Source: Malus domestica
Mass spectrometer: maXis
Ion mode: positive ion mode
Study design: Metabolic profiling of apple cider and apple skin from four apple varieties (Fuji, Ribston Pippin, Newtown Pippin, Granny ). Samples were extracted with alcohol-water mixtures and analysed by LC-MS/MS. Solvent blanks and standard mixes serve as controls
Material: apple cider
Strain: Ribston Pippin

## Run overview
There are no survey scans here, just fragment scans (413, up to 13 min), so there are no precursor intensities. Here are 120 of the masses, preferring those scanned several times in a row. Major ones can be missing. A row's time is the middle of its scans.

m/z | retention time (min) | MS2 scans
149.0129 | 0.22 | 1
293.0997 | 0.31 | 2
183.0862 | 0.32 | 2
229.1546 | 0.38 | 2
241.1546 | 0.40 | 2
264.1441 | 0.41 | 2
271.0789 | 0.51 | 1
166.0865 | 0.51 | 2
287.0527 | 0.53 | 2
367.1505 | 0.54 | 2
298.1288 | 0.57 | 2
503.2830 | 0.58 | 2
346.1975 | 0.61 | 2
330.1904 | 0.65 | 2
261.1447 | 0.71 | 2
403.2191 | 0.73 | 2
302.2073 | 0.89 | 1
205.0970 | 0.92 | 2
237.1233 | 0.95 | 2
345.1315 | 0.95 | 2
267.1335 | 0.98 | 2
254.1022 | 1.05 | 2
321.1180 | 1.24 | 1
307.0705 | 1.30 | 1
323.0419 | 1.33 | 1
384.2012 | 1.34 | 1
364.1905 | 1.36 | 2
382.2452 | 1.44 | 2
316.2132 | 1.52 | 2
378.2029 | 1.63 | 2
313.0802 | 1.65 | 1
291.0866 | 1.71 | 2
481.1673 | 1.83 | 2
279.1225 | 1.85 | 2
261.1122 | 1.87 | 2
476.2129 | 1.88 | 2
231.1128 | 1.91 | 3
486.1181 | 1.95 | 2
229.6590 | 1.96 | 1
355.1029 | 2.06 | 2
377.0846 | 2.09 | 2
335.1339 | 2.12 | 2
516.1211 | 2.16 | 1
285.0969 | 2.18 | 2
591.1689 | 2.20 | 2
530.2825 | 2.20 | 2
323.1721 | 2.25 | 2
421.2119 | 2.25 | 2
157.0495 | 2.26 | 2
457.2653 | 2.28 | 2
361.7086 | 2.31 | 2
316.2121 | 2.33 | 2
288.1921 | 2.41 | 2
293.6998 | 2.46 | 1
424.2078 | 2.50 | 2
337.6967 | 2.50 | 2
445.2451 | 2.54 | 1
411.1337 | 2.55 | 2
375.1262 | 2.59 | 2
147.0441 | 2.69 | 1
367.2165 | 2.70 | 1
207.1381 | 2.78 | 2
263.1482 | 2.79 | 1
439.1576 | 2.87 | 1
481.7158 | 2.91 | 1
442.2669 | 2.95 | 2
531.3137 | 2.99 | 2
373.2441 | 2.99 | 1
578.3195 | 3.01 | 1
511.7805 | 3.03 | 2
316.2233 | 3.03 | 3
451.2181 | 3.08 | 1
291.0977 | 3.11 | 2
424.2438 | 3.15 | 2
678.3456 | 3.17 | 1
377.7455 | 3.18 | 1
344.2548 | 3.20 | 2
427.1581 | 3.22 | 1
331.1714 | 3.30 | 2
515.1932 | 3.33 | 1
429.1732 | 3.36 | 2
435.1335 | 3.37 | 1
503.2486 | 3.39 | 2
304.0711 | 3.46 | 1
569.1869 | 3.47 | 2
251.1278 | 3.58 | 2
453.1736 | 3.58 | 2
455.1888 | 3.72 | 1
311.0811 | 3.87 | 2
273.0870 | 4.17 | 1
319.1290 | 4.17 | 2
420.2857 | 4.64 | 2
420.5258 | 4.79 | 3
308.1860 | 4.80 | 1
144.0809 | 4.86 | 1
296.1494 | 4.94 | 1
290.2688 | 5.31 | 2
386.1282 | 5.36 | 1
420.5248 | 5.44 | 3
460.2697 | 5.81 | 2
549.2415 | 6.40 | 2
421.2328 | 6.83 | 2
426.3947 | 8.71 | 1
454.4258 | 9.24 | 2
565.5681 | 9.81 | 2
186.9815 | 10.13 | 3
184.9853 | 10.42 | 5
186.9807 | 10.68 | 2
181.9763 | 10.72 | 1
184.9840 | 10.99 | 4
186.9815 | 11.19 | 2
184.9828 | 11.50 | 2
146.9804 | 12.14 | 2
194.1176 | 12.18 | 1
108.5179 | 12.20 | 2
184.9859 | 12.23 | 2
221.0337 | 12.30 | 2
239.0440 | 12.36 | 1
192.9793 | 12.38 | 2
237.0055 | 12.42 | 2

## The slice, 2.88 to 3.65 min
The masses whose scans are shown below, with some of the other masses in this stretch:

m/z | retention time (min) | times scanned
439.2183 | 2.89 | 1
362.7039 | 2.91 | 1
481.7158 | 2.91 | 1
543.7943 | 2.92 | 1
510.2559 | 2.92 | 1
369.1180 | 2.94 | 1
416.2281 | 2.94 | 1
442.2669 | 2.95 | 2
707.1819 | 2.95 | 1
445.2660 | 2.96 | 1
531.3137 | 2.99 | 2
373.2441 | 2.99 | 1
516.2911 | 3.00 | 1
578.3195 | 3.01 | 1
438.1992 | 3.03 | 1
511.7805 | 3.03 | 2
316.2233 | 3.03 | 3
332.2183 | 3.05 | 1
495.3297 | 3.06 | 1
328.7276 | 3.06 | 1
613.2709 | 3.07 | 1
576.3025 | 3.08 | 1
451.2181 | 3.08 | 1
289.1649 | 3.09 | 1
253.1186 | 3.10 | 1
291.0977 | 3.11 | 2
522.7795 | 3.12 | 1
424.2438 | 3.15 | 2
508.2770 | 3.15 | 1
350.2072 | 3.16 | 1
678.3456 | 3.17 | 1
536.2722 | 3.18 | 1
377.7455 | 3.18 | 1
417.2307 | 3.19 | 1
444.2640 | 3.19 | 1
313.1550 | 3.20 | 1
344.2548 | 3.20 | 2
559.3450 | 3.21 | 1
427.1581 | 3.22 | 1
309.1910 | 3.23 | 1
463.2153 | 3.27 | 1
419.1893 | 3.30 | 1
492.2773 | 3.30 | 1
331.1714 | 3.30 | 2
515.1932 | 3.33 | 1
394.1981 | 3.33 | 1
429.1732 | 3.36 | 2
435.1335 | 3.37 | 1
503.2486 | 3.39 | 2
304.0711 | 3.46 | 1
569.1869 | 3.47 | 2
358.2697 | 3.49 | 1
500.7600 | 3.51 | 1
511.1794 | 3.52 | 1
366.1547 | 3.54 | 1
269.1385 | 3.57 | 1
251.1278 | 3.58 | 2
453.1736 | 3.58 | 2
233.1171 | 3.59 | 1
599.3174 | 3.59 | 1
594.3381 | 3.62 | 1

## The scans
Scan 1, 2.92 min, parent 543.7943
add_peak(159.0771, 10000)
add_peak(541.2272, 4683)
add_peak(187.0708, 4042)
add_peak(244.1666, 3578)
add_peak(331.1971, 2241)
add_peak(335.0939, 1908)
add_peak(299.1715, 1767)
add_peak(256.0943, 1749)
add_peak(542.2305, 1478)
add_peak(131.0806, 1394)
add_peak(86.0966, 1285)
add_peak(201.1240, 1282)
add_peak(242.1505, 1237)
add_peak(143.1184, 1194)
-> By mass alone: 143.1184 C7H15N2O+, 86.0966 C5H12N+.

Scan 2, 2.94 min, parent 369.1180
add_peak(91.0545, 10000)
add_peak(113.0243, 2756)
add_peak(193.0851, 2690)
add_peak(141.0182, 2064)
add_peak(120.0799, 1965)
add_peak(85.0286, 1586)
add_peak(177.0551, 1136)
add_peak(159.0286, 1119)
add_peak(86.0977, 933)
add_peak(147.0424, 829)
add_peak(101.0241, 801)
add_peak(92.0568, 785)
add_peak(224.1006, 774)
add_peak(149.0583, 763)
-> Neutral losses: C6H8O6 to 193.0851. By mass alone: 101.0241 C4H5O3+, 91.0545 C7H7+, 85.0286 C4H5O2+.

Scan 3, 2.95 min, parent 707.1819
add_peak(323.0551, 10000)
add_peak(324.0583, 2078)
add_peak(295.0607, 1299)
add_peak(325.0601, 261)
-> Ion formula probably C32H35O18+.
Peaks:
- 295.0607: C17H11O5+
- 323.0551: C18H11O6+

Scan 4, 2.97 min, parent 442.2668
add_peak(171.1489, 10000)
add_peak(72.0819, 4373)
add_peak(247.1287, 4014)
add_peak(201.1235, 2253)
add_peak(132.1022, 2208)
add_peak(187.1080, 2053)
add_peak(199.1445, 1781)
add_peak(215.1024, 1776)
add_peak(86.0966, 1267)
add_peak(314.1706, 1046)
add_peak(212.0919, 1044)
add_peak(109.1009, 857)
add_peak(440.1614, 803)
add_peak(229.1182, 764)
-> Likely formula C20H35N5O6 ([M+H]+, ion C20H36N5O6+). This scan alone may not settle the call.
Peaks:
- 86.0966: C5H12N+
- 109.1009: C8H13+
- 132.1022: C6H14NO2+
- 171.1489: C9H19N2O+
- 187.1080: C8H15N2O3+
- 199.1445: C10H19N2O2+
- 201.1235: C9H17N2O3+
- 212.0919: C10H14NO4+
- 215.1024: C9H15N2O4+
- 229.1182: C10H17N2O4+
- 247.1287: C10H19N2O5+
- 314.1706: C14H24N3O5+

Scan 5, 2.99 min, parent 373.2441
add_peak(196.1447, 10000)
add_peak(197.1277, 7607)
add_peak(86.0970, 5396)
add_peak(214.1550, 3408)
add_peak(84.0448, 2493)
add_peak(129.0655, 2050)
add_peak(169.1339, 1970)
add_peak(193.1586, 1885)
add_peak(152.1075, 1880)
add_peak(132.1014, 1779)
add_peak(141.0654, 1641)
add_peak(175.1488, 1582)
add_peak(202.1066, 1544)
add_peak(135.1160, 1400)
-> Likely formula C17H32N4O5 ([M+H]+, ion C17H33N4O5+).
Peaks:
- 84.0448: C4H6NO+
- 86.0970: C5H12N+
- 129.0655: C5H9N2O2+
- 132.1014: C6H14NO2+
- 135.1160: C10H15+
- 141.0654: C6H9N2O2+
- 152.1075: C9H14NO+
- 169.1339: C9H17N2O+
- 175.1488: C13H19+
- 193.1586: C13H21O+
- 196.1447: C10H18N3O+
- 197.1277: C10H17N2O2+
- 214.1550: C10H20N3O2+
Chance of each structure for C17H32N4O5 [M+H]+:
- Gln-Ile-Leu, CCC(C)C(NC(=O)C(N)CCC(N)=O)C(=O)NC(CC(C)C)C(=O)O 0.13
- Gln-Leu-Leu, CC(C)CC(NC(=O)C(CC(C)C)NC(=O)C(N)CCC(N)=O)C(=O)O 0.12
- Gln-Leu-Ile, CCC(C)C(NC(=O)C(CC(C)C)NC(=O)C(N)CCC(N)=O)C(=O)O 0.08
- Gln-Ile-Ile, CCC(C)C(NC(=O)C(NC(=O)C(N)CCC(N)=O)C(C)CC)C(=O)O 0.06
- not listed 0.61

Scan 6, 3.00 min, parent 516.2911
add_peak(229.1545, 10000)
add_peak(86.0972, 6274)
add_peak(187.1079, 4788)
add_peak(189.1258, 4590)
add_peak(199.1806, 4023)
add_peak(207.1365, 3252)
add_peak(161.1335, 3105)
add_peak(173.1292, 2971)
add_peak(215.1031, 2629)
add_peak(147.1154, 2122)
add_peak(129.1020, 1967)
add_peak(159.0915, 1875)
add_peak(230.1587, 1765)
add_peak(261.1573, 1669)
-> By mass alone: 159.0915 C10H11N2+, 86.0972 C5H12N+.

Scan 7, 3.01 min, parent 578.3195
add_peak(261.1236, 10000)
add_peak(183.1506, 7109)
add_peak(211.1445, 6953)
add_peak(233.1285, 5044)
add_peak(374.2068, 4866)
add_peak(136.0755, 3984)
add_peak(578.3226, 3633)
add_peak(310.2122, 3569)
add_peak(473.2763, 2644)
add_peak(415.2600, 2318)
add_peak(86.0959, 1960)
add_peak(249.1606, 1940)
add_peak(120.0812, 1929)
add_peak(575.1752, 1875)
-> Likely formula C28H43N5O8 ([M+H]+, ion C28H44N5O8+). Likely class: Polypeptides.
Peaks:
- 86.0959: C5H12N+
- 120.0812: C8H10N+
- 136.0755: C8H10NO+
- 211.1445: C11H19N2O2+
- 233.1285: C13H17N2O2+
- 249.1606: C14H21N2O2+
- 261.1236: C14H17N2O3+
- 310.2122: C16H28N3O3+
- 374.2068: C20H28N3O4+
- 415.2600: C24H35N2O4+
- 473.2763: C25H37N4O5+
- 578.3226: C28H44N5O8+ precursor

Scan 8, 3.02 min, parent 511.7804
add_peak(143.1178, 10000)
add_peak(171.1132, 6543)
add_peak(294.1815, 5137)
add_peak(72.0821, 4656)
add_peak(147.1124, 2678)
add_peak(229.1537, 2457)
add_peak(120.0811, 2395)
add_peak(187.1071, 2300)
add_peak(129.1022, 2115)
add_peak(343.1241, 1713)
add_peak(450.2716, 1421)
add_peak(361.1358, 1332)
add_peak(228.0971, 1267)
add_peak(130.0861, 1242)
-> By mass alone: 171.1132 C8H15N2O2+, 147.1124 C6H15N2O2+, 143.1178 C7H15N2O+, 129.1022 C6H13N2O+, 120.0811 C8H10N+.

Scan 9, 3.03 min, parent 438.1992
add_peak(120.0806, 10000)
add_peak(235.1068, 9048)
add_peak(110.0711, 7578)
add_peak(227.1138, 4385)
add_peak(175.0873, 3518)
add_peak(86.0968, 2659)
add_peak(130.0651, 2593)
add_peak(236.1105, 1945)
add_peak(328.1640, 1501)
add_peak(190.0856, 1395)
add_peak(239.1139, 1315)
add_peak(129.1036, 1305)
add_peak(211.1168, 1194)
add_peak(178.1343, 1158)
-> By mass alone: 130.0651 C9H8N+, 120.0806 C8H10N+, 110.0711 C5H8N3+, 86.0968 C5H12N+.

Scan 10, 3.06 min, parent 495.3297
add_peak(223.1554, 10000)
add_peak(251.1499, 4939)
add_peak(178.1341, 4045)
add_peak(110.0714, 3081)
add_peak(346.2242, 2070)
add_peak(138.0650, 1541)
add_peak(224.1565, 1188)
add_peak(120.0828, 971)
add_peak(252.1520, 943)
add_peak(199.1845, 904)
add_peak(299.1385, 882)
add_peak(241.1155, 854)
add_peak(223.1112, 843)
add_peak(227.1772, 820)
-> Likely formula C24H42N6O5 ([M+H]+, ion C24H43N6O5+).
Peaks:
- 110.0714: C5H8N3+
- 178.1341: C10H16N3+
- 223.1112: C16H15O+
- 223.1554: C11H19N4O+
- 251.1499: C12H19N4O2+
- 346.2242: C18H28N5O2+

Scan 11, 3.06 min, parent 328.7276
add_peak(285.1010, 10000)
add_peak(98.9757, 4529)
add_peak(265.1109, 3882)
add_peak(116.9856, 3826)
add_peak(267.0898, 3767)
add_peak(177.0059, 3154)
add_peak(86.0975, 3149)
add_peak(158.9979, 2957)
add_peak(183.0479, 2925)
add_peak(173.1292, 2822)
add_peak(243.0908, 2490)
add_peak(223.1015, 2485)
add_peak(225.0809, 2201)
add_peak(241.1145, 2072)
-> Not annotated.

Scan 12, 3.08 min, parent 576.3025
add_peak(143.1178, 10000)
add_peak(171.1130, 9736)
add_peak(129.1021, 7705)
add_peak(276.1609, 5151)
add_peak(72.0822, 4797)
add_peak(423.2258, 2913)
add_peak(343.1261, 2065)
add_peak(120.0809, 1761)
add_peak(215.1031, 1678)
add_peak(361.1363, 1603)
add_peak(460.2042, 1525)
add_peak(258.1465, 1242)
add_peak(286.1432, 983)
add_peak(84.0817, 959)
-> By mass alone: 171.1130 C8H15N2O2+, 143.1178 C7H15N2O+, 129.1021 C6H13N2O+, 120.0809 C8H10N+.

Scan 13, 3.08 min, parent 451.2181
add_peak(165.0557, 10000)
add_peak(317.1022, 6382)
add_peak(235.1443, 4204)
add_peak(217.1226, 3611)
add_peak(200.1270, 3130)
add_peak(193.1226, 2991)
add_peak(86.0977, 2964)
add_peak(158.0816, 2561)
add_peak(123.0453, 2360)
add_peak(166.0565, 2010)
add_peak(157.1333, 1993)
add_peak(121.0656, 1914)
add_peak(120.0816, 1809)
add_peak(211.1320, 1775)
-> By mass alone: 158.0816 C7H12NO3+, 121.0656 C8H9O+.

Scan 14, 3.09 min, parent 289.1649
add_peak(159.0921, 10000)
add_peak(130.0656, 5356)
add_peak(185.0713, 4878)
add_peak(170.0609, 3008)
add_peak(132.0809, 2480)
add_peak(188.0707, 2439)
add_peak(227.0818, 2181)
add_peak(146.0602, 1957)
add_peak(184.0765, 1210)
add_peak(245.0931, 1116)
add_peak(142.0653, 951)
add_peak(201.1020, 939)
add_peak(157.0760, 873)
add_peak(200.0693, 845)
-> By mass alone: 159.0921 C10H11N2+, 157.0760 C10H9N2+, 142.0653 C10H8N+, 132.0809 C9H10N+, 130.0656 C9H8N+.

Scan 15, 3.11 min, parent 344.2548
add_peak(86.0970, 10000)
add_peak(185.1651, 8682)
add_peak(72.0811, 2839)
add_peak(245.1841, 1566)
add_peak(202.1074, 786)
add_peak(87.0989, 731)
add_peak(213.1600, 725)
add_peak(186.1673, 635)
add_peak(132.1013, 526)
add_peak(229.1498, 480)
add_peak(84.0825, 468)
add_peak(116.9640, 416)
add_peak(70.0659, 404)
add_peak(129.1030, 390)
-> Likely formula C17H33N3O4 ([M+H]+, ion C17H34N3O4+). Likely class: Polypeptides.
Peaks:
- 70.0659: C4H8N+
- 72.0811: C4H10N+
- 86.0970: C5H12N+
- 132.1013: C6H14NO2+
- 185.1651: C10H21N2O+
- 202.1074: C9H16NO4+
- 213.1600: C11H21N2O2+
Chance of each structure for C17H33N3O4 [M+H]+:
- Val-Ile-Ile, CCC(C)C(NC(=O)C(NC(=O)C(N)C(C)C)C(C)CC)C(=O)O 0.06
- Val-Ile-Leu, CCC(C)C(NC(=O)C(N)C(C)C)C(=O)NC(CC(C)C)C(=O)O 0.04
- Val-Leu-Ile, CCC(C)C(NC(=O)C(CC(C)C)NC(=O)C(N)C(C)C)C(=O)O 0.03
- not listed 0.87

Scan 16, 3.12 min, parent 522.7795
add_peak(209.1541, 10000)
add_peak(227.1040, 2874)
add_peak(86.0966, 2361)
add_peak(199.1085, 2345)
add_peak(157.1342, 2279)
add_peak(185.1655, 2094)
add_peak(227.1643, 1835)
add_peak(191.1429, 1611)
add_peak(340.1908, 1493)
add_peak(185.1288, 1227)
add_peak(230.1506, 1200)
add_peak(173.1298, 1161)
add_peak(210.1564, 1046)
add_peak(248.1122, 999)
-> By mass alone: 157.1342 C8H17N2O+, 86.0966 C5H12N+.

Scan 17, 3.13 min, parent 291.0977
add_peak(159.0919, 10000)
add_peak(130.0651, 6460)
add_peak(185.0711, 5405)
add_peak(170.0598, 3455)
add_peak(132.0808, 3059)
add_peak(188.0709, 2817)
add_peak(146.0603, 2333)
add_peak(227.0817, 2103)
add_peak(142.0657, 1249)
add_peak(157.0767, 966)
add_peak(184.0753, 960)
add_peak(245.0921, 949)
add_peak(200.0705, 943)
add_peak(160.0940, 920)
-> [M+H]+ of C14H14N2O5; best candidate, uncertain: Malonyltryptophan, O=C(O)CC(=O)NC(Cc1c[nH]c2ccccc12)C(=O)O. Likely class: Carboxylic acids and derivatives.
Peaks:
- 130.0651: C9H8N+
- 132.0808: C9H10N+
- 142.0657: C10H8N+
- 146.0603: C9H8NO+
- 157.0767: C10H9N2+
- 159.0919: C10H11N2+
- 170.0598: C11H8NO+
- 184.0753: C12H10NO+
- 185.0711: C11H9N2O+
- 188.0709: C11H10NO2+
- 200.0705: C12H10NO2+ (C2H5NO3 lost)
- 227.0817: C13H11N2O2+ (CH2O2 + H2O lost)
- 245.0921: C13H13N2O3+ (CH2O2 lost)
Chance of each structure for C14H14N2O5 [M+H]+:
- Malonyltryptophan, O=C(O)CC(=O)NC(Cc1c[nH]c2ccccc12)C(=O)O 0.67
- not listed 0.33

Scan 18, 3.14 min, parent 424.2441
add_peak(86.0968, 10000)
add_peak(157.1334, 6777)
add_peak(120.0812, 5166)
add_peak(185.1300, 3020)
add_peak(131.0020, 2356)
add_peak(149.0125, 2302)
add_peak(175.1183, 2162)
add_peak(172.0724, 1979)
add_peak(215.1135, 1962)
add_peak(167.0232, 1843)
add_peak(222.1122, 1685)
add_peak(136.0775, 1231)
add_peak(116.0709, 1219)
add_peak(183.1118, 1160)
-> By mass alone: 120.0812 C8H10N+, 116.0709 C5H10NO2+, 86.0968 C5H12N+.

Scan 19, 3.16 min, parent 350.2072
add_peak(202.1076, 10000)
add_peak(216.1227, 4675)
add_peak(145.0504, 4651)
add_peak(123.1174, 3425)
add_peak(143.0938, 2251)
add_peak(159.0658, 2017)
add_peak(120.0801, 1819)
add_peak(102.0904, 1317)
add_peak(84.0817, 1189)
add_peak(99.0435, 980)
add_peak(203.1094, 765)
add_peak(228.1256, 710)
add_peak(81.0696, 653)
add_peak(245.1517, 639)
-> Likely formula C18H27N3O4 ([M+H]+, ion C18H28N3O4+). This scan alone may not settle the call.
Peaks:
- 81.0696: C6H9+
- 84.0817: C5H10N+
- 99.0435: C5H7O2+
- 120.0801: C8H10N+
- 123.1174: C9H15+
- 145.0504: C6H9O4+
- 159.0658: C7H11O4+
- 202.1076: C9H16NO4+
- 216.1227: C10H18NO4+

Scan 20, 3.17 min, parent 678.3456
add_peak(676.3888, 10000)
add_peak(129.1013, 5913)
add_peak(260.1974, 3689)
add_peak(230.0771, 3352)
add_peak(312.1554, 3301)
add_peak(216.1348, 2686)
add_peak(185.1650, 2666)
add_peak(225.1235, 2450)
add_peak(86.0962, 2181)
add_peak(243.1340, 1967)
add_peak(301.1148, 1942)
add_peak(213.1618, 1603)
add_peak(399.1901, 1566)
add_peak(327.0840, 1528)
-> Likely formula C31H47N7O10 ([M+H]+, ion C31H48N7O10+). Likely class: Carboxylic acids and derivatives. This scan alone may not settle the call.
Peaks:
- 86.0962: C5H12N+
- 185.1650: C10H21N2O+
- 216.1348: C9H18N3O3+
- 225.1235: C11H17N2O3+
- 230.0771: C8H12N3O5+
- 243.1340: C11H19N2O4+
- 260.1974: C12H26N3O3+
- 301.1148: C11H17N4O6+
- 312.1554: C14H22N3O5+

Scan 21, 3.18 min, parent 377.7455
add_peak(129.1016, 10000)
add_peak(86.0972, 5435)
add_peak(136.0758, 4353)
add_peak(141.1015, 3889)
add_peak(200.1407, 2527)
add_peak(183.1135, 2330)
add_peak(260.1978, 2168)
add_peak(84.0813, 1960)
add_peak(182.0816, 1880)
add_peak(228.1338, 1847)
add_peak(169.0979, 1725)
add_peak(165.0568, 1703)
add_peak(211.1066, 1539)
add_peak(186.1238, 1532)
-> By mass alone: 136.0758 C8H10NO+, 86.0972 C5H12N+, 84.0813 C5H10N+.

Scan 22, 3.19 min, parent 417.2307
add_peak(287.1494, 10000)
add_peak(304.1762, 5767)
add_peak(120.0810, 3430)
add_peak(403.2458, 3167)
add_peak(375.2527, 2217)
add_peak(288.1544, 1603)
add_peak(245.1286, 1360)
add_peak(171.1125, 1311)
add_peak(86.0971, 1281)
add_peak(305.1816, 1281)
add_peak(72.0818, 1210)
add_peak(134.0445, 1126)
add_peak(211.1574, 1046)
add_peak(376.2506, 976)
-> By mass alone: 120.0810 C8H10N+, 86.0971 C5H12N+.

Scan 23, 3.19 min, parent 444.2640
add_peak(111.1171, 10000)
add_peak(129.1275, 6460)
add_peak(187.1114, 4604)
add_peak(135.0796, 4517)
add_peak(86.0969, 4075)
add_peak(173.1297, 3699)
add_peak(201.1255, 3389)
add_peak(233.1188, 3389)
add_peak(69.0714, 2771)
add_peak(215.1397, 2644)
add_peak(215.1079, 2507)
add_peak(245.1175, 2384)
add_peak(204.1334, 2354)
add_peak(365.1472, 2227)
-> By mass alone: 129.1275 C8H17O+, 111.1171 C8H15+, 86.0969 C5H12N+.

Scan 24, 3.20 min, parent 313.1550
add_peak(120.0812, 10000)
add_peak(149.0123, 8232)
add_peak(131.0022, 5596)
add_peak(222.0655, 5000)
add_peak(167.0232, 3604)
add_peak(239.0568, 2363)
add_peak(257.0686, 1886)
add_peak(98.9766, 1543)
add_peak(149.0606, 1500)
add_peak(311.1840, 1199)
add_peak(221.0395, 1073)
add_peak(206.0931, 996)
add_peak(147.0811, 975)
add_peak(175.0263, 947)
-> Likely formula C18H20N2O3 ([M+H]+, ion C18H21N2O3+).

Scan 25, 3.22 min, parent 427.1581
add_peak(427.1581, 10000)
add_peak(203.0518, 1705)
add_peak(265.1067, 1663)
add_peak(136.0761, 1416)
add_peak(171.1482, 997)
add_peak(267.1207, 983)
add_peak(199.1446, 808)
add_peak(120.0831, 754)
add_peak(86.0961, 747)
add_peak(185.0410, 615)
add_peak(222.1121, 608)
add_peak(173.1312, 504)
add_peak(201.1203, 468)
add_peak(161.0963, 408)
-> By mass alone: 136.0761 C8H10NO+, 86.0961 C5H12N+.

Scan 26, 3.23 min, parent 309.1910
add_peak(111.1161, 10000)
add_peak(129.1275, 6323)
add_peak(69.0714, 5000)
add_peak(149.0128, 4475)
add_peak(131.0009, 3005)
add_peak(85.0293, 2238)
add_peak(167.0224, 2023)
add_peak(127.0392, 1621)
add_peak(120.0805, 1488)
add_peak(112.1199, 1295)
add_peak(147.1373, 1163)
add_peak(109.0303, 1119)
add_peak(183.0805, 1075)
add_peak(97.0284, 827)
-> Neutral losses: C6H10O5 to 147.1373, C6H12O6 to 129.1275. By mass alone: 129.1275 C8H17O+, 120.0805 C8H10N+, 97.0284 C5H5O2+.

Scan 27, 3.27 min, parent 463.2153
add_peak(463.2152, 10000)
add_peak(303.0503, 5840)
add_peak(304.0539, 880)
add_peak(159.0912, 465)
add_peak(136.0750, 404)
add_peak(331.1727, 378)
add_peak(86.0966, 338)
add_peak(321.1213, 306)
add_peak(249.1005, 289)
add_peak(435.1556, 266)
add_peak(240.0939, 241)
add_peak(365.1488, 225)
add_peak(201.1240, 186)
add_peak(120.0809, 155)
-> Ion formula C19H36NaO11+; adduct and structure open. This scan alone may not settle the call.

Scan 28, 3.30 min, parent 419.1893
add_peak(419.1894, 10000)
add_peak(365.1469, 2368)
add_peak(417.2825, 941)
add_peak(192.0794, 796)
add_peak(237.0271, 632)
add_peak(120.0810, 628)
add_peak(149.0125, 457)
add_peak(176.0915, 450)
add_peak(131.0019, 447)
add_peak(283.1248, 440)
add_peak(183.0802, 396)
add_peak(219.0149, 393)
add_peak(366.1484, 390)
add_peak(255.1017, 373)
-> By mass alone: 120.0810 C8H10N+.

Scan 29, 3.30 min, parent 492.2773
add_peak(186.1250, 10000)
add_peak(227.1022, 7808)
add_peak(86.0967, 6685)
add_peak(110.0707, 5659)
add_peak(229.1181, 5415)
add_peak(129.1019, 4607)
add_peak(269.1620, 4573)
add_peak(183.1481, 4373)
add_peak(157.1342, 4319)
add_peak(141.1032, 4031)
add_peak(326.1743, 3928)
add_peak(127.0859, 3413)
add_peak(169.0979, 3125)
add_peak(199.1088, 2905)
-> By mass alone: 157.1342 C8H17N2O+, 110.0707 C5H8N3+, 86.0967 C5H12N+.

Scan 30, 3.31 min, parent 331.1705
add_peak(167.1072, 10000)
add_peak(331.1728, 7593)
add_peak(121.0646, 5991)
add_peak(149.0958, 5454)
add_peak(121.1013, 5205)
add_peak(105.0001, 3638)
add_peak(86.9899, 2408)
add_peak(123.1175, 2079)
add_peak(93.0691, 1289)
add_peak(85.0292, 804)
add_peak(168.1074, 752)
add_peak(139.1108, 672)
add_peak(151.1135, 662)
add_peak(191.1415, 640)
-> By mass alone: 167.1072 C10H15O2+, 123.1175 C9H15+, 121.1013 C9H13+.

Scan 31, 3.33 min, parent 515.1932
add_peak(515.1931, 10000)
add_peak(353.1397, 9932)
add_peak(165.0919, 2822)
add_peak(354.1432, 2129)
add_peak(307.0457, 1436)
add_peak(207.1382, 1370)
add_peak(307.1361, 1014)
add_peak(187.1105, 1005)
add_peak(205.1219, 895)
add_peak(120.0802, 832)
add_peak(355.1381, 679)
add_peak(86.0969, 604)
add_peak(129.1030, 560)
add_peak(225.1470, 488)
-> Ion formula probably C22H36NaO10S+.
Peaks:
- 165.0919: C10H13O2+
- 187.1105: C11H16NaO+
- 205.1219: C13H17O2+
- 207.1382: C13H19O2+
- 225.1470: C11H22NaO3+
- 307.0457: C9H16NaO8S+
- 353.1397: C16H26NaO5S+
- 515.1931: C22H36NaO10S+ precursor

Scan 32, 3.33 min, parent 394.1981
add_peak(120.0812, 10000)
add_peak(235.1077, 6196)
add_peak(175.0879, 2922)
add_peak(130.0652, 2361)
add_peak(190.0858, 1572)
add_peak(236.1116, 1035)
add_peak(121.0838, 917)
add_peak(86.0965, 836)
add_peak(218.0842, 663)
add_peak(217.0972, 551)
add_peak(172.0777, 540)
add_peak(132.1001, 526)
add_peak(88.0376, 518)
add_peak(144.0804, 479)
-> Likely formula C19H27N3O6 ([M+H]+, ion C19H28N3O6+). Likely class: Polypeptides.
Peaks:
- 86.0965: C5H12N+
- 120.0812: C8H10N+
- 130.0652: C9H8N+
- 144.0804: C10H10N+
- 190.0858: C11H12NO2+
- 217.0972: C12H13N2O2+
- 235.1077: C12H15N2O3+

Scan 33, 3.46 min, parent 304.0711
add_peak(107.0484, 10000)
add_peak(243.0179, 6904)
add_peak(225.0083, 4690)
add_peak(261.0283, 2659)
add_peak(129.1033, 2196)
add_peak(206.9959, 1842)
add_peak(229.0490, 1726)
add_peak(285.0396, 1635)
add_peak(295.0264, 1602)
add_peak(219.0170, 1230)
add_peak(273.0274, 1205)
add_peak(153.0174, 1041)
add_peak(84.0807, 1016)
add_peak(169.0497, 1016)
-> Likely calcium adduct ion: CaC10H18NO7+.

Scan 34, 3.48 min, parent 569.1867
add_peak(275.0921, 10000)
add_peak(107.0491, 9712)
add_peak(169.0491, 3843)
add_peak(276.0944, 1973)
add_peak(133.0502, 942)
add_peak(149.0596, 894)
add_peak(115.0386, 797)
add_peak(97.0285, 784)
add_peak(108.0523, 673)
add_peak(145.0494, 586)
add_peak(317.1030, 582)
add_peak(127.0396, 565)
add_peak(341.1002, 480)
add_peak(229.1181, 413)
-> Likely formula C26H32O14 ([M+H]+, ion C26H33O14+). Likely class: Flavonoids.
Peaks:
- 97.0285: C5H5O2+
- 107.0491: C7H7O+
- 115.0386: C5H7O3+
- 127.0396: C6H7O3+
- 133.0502: C5H9O4+
- 145.0494: C6H9O4+
- 149.0596: C9H9O2+
- 169.0491: C8H9O4+
- 275.0921: C15H15O5+
- 317.1030: C17H17O6+

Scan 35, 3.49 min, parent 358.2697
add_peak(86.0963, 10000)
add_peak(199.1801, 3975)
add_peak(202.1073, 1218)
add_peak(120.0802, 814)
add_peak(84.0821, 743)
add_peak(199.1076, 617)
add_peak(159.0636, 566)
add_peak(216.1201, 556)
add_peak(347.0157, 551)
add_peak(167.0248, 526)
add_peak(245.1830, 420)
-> Likely formula C18H35N3O4 ([M+H]+, ion C18H36N3O4+).
Peaks:
- 86.0963: C5H12N+
- 120.0802: C8H10N+
- 199.1076: C9H15N2O3+
- 199.1801: C11H23N2O+
- 202.1073: C9H16NO4+
Chance of each structure for C18H35N3O4 [M+H]+:
- Leu-leu-leu, CC(C)CC(N)C(=O)NC(CC(C)C)C(=O)NC(CC(C)C)C(=O)O 0.15
- Ile-Ile-Ile, CCC(C)C(N)C(=O)NC(C(=O)NC(C(=O)O)C(C)CC)C(C)CC 0.04
- not listed 0.81

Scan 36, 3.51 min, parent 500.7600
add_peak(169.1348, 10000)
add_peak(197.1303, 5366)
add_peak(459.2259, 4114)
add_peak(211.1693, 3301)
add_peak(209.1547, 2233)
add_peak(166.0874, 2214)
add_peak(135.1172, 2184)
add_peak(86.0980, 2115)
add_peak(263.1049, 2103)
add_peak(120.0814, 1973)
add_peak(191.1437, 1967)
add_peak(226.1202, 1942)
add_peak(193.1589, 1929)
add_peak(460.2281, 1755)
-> By mass alone: 135.1172 C10H15+, 120.0814 C8H10N+.

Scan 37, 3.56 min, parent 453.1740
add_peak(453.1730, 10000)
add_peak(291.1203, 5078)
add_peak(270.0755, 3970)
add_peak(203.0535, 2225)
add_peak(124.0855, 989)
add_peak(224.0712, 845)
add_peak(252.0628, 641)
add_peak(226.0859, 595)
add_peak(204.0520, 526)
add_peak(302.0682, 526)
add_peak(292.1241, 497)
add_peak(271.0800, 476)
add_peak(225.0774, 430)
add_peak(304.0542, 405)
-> Likely formula C20H30O10 ([M+Na]+, ion C20H30NaO10+). This scan alone may not settle the call.
Peaks:
- 203.0535: C6H12NaO6+
- 252.0628: C12H12O6+•
- 291.1203: C14H20NaO5+
- 453.1730: C20H30NaO10+ precursor

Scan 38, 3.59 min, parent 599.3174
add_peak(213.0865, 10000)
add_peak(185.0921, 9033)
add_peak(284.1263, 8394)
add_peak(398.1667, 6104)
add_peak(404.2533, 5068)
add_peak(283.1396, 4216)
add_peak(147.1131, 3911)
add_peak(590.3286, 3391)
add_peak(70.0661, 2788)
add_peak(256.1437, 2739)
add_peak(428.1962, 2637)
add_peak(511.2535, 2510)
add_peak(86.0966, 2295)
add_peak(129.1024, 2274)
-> By mass alone: 147.1131 C6H15N2O2+, 129.1024 C6H13N2O+, 86.0966 C5H12N+.

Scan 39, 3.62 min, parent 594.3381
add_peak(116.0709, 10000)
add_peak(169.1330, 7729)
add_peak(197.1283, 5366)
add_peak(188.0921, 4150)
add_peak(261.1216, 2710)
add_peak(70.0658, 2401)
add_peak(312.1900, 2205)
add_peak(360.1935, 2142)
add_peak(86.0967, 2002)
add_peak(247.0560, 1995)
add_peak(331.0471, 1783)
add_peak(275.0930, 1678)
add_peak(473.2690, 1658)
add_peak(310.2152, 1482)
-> By mass alone: 116.0709 C5H10NO2+, 86.0967 C5H12N+, 70.0658 C4H8N+.

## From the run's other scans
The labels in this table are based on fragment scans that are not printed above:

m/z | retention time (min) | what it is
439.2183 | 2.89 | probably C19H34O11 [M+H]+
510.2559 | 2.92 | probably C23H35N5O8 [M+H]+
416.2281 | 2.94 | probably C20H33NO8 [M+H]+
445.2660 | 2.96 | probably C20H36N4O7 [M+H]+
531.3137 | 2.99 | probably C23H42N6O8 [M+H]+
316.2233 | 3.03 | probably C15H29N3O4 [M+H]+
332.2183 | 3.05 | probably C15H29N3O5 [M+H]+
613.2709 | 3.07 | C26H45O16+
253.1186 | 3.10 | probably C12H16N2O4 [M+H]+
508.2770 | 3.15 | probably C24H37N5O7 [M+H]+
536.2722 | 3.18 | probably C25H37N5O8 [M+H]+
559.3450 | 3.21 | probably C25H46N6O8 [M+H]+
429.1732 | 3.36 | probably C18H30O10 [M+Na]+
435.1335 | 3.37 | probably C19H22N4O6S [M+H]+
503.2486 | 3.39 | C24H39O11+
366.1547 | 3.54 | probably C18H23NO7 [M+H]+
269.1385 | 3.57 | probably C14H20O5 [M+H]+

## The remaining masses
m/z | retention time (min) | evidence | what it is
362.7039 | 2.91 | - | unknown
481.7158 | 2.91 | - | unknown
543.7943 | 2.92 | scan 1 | unknown
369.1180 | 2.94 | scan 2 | unknown
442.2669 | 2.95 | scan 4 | probably C20H35N5O6 [M+H]+
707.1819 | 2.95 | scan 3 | tentatively C32H35O18+
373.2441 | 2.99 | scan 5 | probably C17H32N4O5 [M+H]+
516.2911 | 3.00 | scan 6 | unknown
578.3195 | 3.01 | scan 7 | probably C28H43N5O8 [M+H]+
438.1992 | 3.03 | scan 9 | unknown
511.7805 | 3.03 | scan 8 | unknown
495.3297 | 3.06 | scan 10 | probably C24H42N6O5 [M+H]+
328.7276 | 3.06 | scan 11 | unknown
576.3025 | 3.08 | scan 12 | unknown
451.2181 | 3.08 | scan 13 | unknown
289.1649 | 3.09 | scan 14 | unknown
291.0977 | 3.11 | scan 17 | tentatively Malonyltryptophan, C14H14N2O5 [M+H]+
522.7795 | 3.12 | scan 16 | unknown
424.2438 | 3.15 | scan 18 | unknown
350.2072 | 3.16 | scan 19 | probably C18H27N3O4 [M+H]+
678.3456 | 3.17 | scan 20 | probably C31H47N7O10 [M+H]+
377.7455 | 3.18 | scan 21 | unknown
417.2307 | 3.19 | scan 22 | unknown
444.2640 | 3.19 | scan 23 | unknown
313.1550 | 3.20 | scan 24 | probably C18H20N2O3 [M+H]+
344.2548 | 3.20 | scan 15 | probably C17H33N3O4 [M+H]+
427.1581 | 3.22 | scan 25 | unknown
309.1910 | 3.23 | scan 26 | unknown
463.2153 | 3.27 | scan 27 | probably C19H36NaO11+
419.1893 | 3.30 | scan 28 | unknown
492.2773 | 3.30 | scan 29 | unknown
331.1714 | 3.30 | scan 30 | unknown
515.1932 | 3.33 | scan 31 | tentatively C22H36NaO10S+
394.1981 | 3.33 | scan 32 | probably C19H27N3O6 [M+H]+
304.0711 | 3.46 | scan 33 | probably a calcium adduct ion
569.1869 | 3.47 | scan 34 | probably C26H32O14 [M+H]+
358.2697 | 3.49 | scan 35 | probably C18H35N3O4 [M+H]+
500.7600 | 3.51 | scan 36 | unknown
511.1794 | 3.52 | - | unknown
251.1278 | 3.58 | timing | probably [M+H-H2O]+ of the molecule that gives 269.1385 (C14H20O5)
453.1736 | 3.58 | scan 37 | probably C20H30O10 [M+Na]+
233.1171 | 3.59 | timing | probably [M+H-2H2O]+ of the molecule that gives 269.1385 (C14H20O5)
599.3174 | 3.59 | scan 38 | unknown
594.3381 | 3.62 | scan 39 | unknown

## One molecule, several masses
- At 3.57 min, 3 masses probably come from one molecule, C14H20O5: 269.1385 [M+H]+, 251.1278 [M+H-H2O]+ and 233.1171 [M+H-2H2O]+.